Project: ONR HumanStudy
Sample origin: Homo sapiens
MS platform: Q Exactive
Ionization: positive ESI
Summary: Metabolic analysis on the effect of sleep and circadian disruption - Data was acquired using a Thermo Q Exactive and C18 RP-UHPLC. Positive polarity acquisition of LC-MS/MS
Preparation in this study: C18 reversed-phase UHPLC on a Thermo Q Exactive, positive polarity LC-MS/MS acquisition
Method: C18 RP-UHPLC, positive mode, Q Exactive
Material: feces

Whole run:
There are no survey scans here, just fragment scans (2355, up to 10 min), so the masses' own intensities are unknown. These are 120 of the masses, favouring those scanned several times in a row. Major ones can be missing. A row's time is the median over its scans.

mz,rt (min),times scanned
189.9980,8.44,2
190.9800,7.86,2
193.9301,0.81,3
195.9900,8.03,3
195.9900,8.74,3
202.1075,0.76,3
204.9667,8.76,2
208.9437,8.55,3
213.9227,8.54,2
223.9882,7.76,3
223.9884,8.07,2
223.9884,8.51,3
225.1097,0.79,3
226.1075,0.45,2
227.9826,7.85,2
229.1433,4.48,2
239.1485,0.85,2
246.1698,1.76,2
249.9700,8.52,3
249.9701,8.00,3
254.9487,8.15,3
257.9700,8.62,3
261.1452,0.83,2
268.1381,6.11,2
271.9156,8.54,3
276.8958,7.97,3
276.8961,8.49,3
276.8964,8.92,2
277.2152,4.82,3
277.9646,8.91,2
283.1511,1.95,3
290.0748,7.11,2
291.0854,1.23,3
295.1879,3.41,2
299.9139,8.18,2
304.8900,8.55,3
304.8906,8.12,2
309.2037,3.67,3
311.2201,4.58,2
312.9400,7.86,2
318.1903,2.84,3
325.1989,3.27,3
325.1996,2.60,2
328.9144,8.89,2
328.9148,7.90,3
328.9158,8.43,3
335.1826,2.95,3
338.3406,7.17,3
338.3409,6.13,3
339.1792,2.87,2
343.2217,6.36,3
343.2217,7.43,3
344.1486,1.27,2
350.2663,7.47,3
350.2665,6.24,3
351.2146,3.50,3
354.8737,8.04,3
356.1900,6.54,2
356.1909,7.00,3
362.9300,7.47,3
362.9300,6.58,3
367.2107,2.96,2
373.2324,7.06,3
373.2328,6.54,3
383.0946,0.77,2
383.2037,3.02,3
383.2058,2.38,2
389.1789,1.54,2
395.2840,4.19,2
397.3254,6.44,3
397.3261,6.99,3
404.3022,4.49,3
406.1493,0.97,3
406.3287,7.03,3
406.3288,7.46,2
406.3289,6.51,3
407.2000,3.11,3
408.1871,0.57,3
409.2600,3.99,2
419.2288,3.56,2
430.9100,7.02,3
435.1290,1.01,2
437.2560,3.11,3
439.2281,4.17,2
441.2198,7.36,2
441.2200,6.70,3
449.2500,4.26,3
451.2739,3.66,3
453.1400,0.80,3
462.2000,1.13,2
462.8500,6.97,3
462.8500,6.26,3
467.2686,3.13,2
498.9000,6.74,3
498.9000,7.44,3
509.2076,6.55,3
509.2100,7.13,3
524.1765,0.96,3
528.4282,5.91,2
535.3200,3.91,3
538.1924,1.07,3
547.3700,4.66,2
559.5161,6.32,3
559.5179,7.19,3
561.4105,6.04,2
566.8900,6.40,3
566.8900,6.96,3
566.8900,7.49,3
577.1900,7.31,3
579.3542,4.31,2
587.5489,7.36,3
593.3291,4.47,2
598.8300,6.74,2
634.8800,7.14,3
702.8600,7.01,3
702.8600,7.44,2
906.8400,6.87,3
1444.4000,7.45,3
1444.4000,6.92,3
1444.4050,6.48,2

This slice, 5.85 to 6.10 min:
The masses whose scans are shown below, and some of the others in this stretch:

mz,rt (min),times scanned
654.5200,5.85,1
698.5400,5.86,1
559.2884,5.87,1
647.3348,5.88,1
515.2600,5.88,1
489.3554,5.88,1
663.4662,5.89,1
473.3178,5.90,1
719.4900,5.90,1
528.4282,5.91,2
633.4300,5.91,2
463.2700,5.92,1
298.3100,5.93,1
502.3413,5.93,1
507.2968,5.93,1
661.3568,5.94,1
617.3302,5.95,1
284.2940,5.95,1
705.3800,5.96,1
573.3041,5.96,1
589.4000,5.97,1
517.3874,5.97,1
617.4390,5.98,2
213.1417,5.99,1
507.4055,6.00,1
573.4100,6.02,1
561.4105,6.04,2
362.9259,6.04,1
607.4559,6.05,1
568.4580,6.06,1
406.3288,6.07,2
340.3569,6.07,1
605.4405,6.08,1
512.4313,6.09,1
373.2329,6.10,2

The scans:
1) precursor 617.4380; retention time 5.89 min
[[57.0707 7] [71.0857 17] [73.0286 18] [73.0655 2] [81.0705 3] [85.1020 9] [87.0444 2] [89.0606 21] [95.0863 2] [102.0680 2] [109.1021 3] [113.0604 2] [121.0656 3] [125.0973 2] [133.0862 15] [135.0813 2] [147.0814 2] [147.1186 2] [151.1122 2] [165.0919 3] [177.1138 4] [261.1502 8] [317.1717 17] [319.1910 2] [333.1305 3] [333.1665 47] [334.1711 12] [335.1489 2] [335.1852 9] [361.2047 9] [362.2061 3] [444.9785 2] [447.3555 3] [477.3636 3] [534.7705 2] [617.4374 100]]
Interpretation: Tentative composition C35H62NaO7+. This ion alone may not settle the call. (p = 0.53).
Peaks:
- 617.4374: C35H62NaO7+ (precursor)
- 319.1910: C19H27O4+
- 317.1717: C17H26NaO4+
- 261.1502: C16H21O3+
- 165.0919: C10H13O2+
- 151.1122: C10H15O+
- 147.0814: C10H11O+
- 121.0656: C8H9O+
- 113.0604: C6H9O2+
- 109.1021: C8H13+
- 95.0863: C7H11+
- 87.0444: C4H7O2+
- 85.1020: C6H13+
- 81.0705: C6H9+
- 73.0286: C3H5O2+
- 71.0857: C5H11+
- 57.0707: C4H9+

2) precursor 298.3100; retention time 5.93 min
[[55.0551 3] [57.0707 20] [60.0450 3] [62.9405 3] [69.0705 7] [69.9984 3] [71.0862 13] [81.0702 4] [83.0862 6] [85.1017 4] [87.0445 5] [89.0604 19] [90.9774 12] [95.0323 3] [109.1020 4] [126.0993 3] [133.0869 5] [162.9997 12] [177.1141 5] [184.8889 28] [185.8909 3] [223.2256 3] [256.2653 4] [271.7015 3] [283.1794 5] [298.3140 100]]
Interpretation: Low-mass fragments fit 89.0604 C4H9O2+, 87.0445 C4H7O2+, 85.1017 C6H13+, 83.0862 C6H11+, 81.0702 C6H9+, 71.0862 C5H11+, 69.0705 C5H9+, 60.0450 C2H6NO+, 57.0707 C4H9+, 55.0551 C4H7+. Possible markers: 89.0604 (polyethylene glycol unit).

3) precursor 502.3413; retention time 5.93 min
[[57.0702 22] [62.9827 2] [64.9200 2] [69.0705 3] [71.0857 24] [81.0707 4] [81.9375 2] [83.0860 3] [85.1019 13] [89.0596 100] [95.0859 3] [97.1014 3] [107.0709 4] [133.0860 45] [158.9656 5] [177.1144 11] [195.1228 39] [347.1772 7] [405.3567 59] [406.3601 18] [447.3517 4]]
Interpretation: [M+NH4]+ of C23H48O8S; a weak lead is CCCCCCCCCCCCCCCOCCOCCOCCOCCOS(=O)(=O)O or something close to it. (p = 0.63). Likely class: Organic sulfuric acids and derivatives.
Peaks:
- 405.3567: C23H49O5+ loss of H3NO3S
- 195.1228: C8H19O5+
- 133.0860: C6H13O3+
- 89.0596: C4H9O2+
- 85.1019: C6H13+
- 81.0707: C6H9+
- 71.0857: C5H11+
- 57.0702: C4H9+

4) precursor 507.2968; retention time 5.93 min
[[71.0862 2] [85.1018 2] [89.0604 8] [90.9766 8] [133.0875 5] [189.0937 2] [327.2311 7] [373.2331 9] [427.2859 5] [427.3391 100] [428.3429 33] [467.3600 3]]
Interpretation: Comes out with scan 3, and together they fit one molecule, C23H48O8S, as [M+NH4]+ there and [M+Na]+ here. [M+Na]+ of C23H48O8S; a weak lead is CCCCCCCCCCCCCCCOCCOCCOCCOCCOS(=O)(=O)O or something close to it. (p = 0.66). Likely class: Organic sulfuric acids and derivatives.
Peaks:
- 427.3391: C23H48NaO5+ loss of SO3
- 427.2859: C22H44NaO4S+ loss of CH4O4
- 327.2311: C17H36NaO2S+ loss of C6H12O6
- 89.0604: C4H9O2+

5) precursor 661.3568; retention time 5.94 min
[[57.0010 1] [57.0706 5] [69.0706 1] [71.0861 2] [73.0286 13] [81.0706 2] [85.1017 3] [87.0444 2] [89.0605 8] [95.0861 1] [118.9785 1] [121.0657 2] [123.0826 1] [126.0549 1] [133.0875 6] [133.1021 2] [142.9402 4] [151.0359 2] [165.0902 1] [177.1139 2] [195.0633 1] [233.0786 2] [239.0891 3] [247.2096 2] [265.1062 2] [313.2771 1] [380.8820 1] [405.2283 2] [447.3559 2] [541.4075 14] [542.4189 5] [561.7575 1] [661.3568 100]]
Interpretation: Low-mass fragments fit 133.1021 C10H13+, 121.0657 C8H9O+, 95.0861 C7H11+, 89.0605 C4H9O2+, 87.0444 C4H7O2+, 85.1017 C6H13+, 81.0706 C6H9+, 73.0286 C3H5O2+, 71.0861 C5H11+, 69.0706 C5H9+, 57.0706 C4H9+. Possible markers: 89.0605 (polyethylene glycol unit).

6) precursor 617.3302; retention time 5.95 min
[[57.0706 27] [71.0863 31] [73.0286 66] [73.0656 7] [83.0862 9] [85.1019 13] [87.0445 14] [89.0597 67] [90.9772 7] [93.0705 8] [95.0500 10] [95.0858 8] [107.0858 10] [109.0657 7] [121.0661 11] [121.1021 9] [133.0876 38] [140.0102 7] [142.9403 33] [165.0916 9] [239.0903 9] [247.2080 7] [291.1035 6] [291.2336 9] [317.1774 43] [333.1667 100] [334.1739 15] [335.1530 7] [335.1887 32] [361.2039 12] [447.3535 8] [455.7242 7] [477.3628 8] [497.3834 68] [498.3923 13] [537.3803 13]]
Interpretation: Low-mass fragments fit 121.1021 C9H13+, 109.0657 C7H9O+, 107.0858 C8H11+, 95.0858 C7H11+, 95.0500 C6H7O+, 93.0705 C7H9+, 89.0597 C4H9O2+, 87.0445 C4H7O2+, 85.1019 C6H13+, 83.0862 C6H11+, 73.0656 C4H9O+, 73.0286 C3H5O2+, 71.0863 C5H11+, 57.0706 C4H9+. Possible markers: 89.0597 (polyethylene glycol unit).

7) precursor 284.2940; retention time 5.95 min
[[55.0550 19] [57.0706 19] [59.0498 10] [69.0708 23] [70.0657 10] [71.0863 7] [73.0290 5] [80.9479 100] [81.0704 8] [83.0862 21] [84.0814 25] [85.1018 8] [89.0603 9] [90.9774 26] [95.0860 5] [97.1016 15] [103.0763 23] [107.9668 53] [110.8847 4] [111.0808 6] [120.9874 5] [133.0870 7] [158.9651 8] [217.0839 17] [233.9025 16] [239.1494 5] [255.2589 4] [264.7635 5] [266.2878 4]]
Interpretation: Low-mass fragments fit 97.1016 C7H13+, 85.1018 C6H13+, 84.0814 C5H10N+, 83.0862 C6H11+, 81.0704 C6H9+, 71.0863 C5H11+, 70.0657 C4H8N+, 69.0708 C5H9+, 59.0498 C3H7O+, 57.0706 C4H9+, 55.0550 C4H7+. Possible markers: 84.0814 (lysine or pipecolate immonium).

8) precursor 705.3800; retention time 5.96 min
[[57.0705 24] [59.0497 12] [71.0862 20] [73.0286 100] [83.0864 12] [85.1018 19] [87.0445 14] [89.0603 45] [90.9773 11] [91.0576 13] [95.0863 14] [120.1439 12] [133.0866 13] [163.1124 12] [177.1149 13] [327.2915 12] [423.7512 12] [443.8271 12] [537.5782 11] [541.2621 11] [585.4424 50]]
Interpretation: Low-mass fragments fit 163.1124 C11H15O+, 95.0863 C7H11+, 89.0603 C4H9O2+, 87.0445 C4H7O2+, 85.1018 C6H13+, 83.0864 C6H11+, 73.0286 C3H5O2+, 71.0862 C5H11+, 59.0497 C3H7O+, 57.0705 C4H9+. Possible markers: 89.0603 (polyethylene glycol unit).

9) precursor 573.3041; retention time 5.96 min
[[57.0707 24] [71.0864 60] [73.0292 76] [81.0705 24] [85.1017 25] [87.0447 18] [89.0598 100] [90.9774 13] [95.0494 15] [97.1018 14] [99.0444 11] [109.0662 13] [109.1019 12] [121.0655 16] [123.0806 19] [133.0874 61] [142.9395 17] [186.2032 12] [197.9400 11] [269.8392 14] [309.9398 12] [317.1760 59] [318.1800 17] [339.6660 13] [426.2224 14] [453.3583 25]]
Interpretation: Low-mass fragments fit 121.0655 C8H9O+, 109.1019 C8H13+, 97.1018 C7H13+, 89.0598 C4H9O2+, 87.0447 C4H7O2+, 85.1017 C6H13+, 81.0705 C6H9+, 73.0292 C3H5O2+, 71.0864 C5H11+, 57.0707 C4H9+. Possible markers: 89.0598 (polyethylene glycol unit).

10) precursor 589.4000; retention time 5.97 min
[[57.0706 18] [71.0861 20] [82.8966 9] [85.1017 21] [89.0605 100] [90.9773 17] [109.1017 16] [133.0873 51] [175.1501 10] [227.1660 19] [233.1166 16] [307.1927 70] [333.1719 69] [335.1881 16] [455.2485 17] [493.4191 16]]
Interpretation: Low-mass fragments fit 109.1017 C8H13+, 89.0605 C4H9O2+, 85.1017 C6H13+, 71.0861 C5H11+, 57.0706 C4H9+. Possible markers: 89.0605 (polyethylene glycol unit).

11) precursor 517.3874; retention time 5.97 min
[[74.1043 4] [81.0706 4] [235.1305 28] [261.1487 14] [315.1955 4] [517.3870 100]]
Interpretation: Likely formula C30H54O5 ([M+Na]+, ion C30H54NaO5+). A better scan would help confirm this. (p = 0.91).
Peaks:
- 517.3870: C30H54NaO5+ (precursor)
- 315.1955: C18H28NaO3+
- 261.1487: C16H21O3+
- 235.1305: C12H20NaO3+
- 81.0706: C6H9+

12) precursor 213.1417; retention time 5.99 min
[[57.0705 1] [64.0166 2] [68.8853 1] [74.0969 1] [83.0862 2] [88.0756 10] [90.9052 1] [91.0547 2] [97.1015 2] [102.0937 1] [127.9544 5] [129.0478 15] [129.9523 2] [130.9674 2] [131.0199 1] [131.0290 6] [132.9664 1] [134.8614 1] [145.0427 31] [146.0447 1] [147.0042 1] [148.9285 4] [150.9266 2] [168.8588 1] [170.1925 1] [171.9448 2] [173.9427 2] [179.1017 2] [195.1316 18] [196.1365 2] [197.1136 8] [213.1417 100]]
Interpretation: Neutral losses: H2O to 195.1316. Low-mass fragments fit 97.1015 C7H13+, 83.0862 C6H11+.

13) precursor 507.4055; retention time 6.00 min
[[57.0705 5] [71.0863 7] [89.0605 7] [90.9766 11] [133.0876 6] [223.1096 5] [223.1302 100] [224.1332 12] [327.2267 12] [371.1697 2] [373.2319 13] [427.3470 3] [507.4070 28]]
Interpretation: Low-mass fragments fit 89.0605 C4H9O2+, 71.0863 C5H11+.

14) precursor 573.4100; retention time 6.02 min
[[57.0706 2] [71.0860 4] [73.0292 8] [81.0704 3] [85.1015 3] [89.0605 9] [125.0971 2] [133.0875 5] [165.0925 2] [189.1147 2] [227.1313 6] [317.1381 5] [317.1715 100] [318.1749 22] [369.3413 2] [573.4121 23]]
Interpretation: Likely formula C33H58O6 ([M+Na]+, ion C33H58NaO6+). (p = 0.86).
Peaks:
- 573.4121: C33H58NaO6+ (precursor)
- 317.1715: C17H26NaO4+
- 317.1381: C16H22NaO5+
- 73.0292: C3H5O2+

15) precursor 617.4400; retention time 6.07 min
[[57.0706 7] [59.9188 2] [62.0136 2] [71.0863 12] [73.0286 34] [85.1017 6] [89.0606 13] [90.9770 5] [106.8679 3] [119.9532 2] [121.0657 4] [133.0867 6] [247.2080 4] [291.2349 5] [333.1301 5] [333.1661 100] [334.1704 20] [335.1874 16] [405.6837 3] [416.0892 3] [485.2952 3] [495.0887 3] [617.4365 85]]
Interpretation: Likely formula C35H62O7 ([M+Na]+, ion C35H62NaO7+). This ion alone may not settle the call. (p = 0.76).
Peaks:
- 617.4365: C35H62NaO7+ (precursor)
- 335.1874: C19H27O5+
- 333.1301: C16H22NaO6+
- 121.0657: C8H9O+
- 85.1017: C6H13+
- 73.0286: C3H5O2+
- 71.0863: C5H11+
- 57.0706: C4H9+

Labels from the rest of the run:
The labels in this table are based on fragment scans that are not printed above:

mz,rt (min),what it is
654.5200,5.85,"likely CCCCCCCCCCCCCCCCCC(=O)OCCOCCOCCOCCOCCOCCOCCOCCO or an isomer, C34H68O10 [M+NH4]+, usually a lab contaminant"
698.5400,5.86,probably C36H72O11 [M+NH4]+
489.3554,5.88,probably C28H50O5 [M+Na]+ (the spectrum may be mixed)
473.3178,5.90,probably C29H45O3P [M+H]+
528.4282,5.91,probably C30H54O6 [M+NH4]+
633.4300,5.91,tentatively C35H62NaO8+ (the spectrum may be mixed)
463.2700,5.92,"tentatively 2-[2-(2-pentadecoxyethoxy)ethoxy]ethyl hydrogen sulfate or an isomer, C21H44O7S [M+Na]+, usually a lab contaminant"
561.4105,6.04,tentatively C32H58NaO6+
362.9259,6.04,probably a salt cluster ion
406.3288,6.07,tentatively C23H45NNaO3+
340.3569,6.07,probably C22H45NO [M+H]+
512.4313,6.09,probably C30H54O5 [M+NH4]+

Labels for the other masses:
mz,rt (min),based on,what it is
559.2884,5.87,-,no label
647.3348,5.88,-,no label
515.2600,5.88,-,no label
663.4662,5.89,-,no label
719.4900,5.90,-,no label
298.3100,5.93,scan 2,no label
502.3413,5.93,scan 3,"tentatively CCCCCCCCCCCCCCCOCCOCCOCCOCCOS(=O)(=O)O or an isomer, C23H48O8S [M+NH4]+, usually a lab contaminant"
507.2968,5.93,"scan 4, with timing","probably [M+Na]+ of the molecule that gives 502.3413 (tentatively CCCCCCCCCCCCCCCOCCOCCOCCOCCOS(=O)(=O)O or an isomer), usually a lab contaminant"
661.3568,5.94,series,"probably a PEG-type polymer or detergent, in a series with steps of C2H4O"
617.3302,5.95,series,"probably a PEG-type polymer or detergent, in a series with steps of C2H4O"
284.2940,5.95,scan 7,no label
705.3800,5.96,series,"probably a PEG-type polymer or detergent, in a series with steps of C2H4O"
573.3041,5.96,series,"probably a PEG-type polymer or detergent, in a series with steps of C2H4O"
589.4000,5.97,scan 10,no label
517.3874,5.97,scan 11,probably C30H54O5 [M+Na]+
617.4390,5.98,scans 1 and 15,probably C35H62O7 [M+Na]+
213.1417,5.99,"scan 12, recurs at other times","no label (perhaps background, or a peak's tail)"
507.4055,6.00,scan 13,no label
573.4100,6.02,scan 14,probably C33H58O6 [M+Na]+
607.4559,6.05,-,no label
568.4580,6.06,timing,probably [M+NH4]+ of the molecule that gives 573.4100 (C33H58O6)
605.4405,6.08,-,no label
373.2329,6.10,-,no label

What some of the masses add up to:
- At 5.93 min, 2 masses probably come from one molecule, tentatively CCCCCCCCCCCCCCCOCCOCCOCCOCCOS(=O)(=O)O or an isomer (C23H48O8S), usually a lab contaminant: 502.3413 [M+NH4]+ and 507.2968 [M+Na]+.
- At 6.02 min, 2 masses probably come from one molecule, C33H58O6: 573.4100 [M+Na]+ and 568.4580 [M+NH4]+.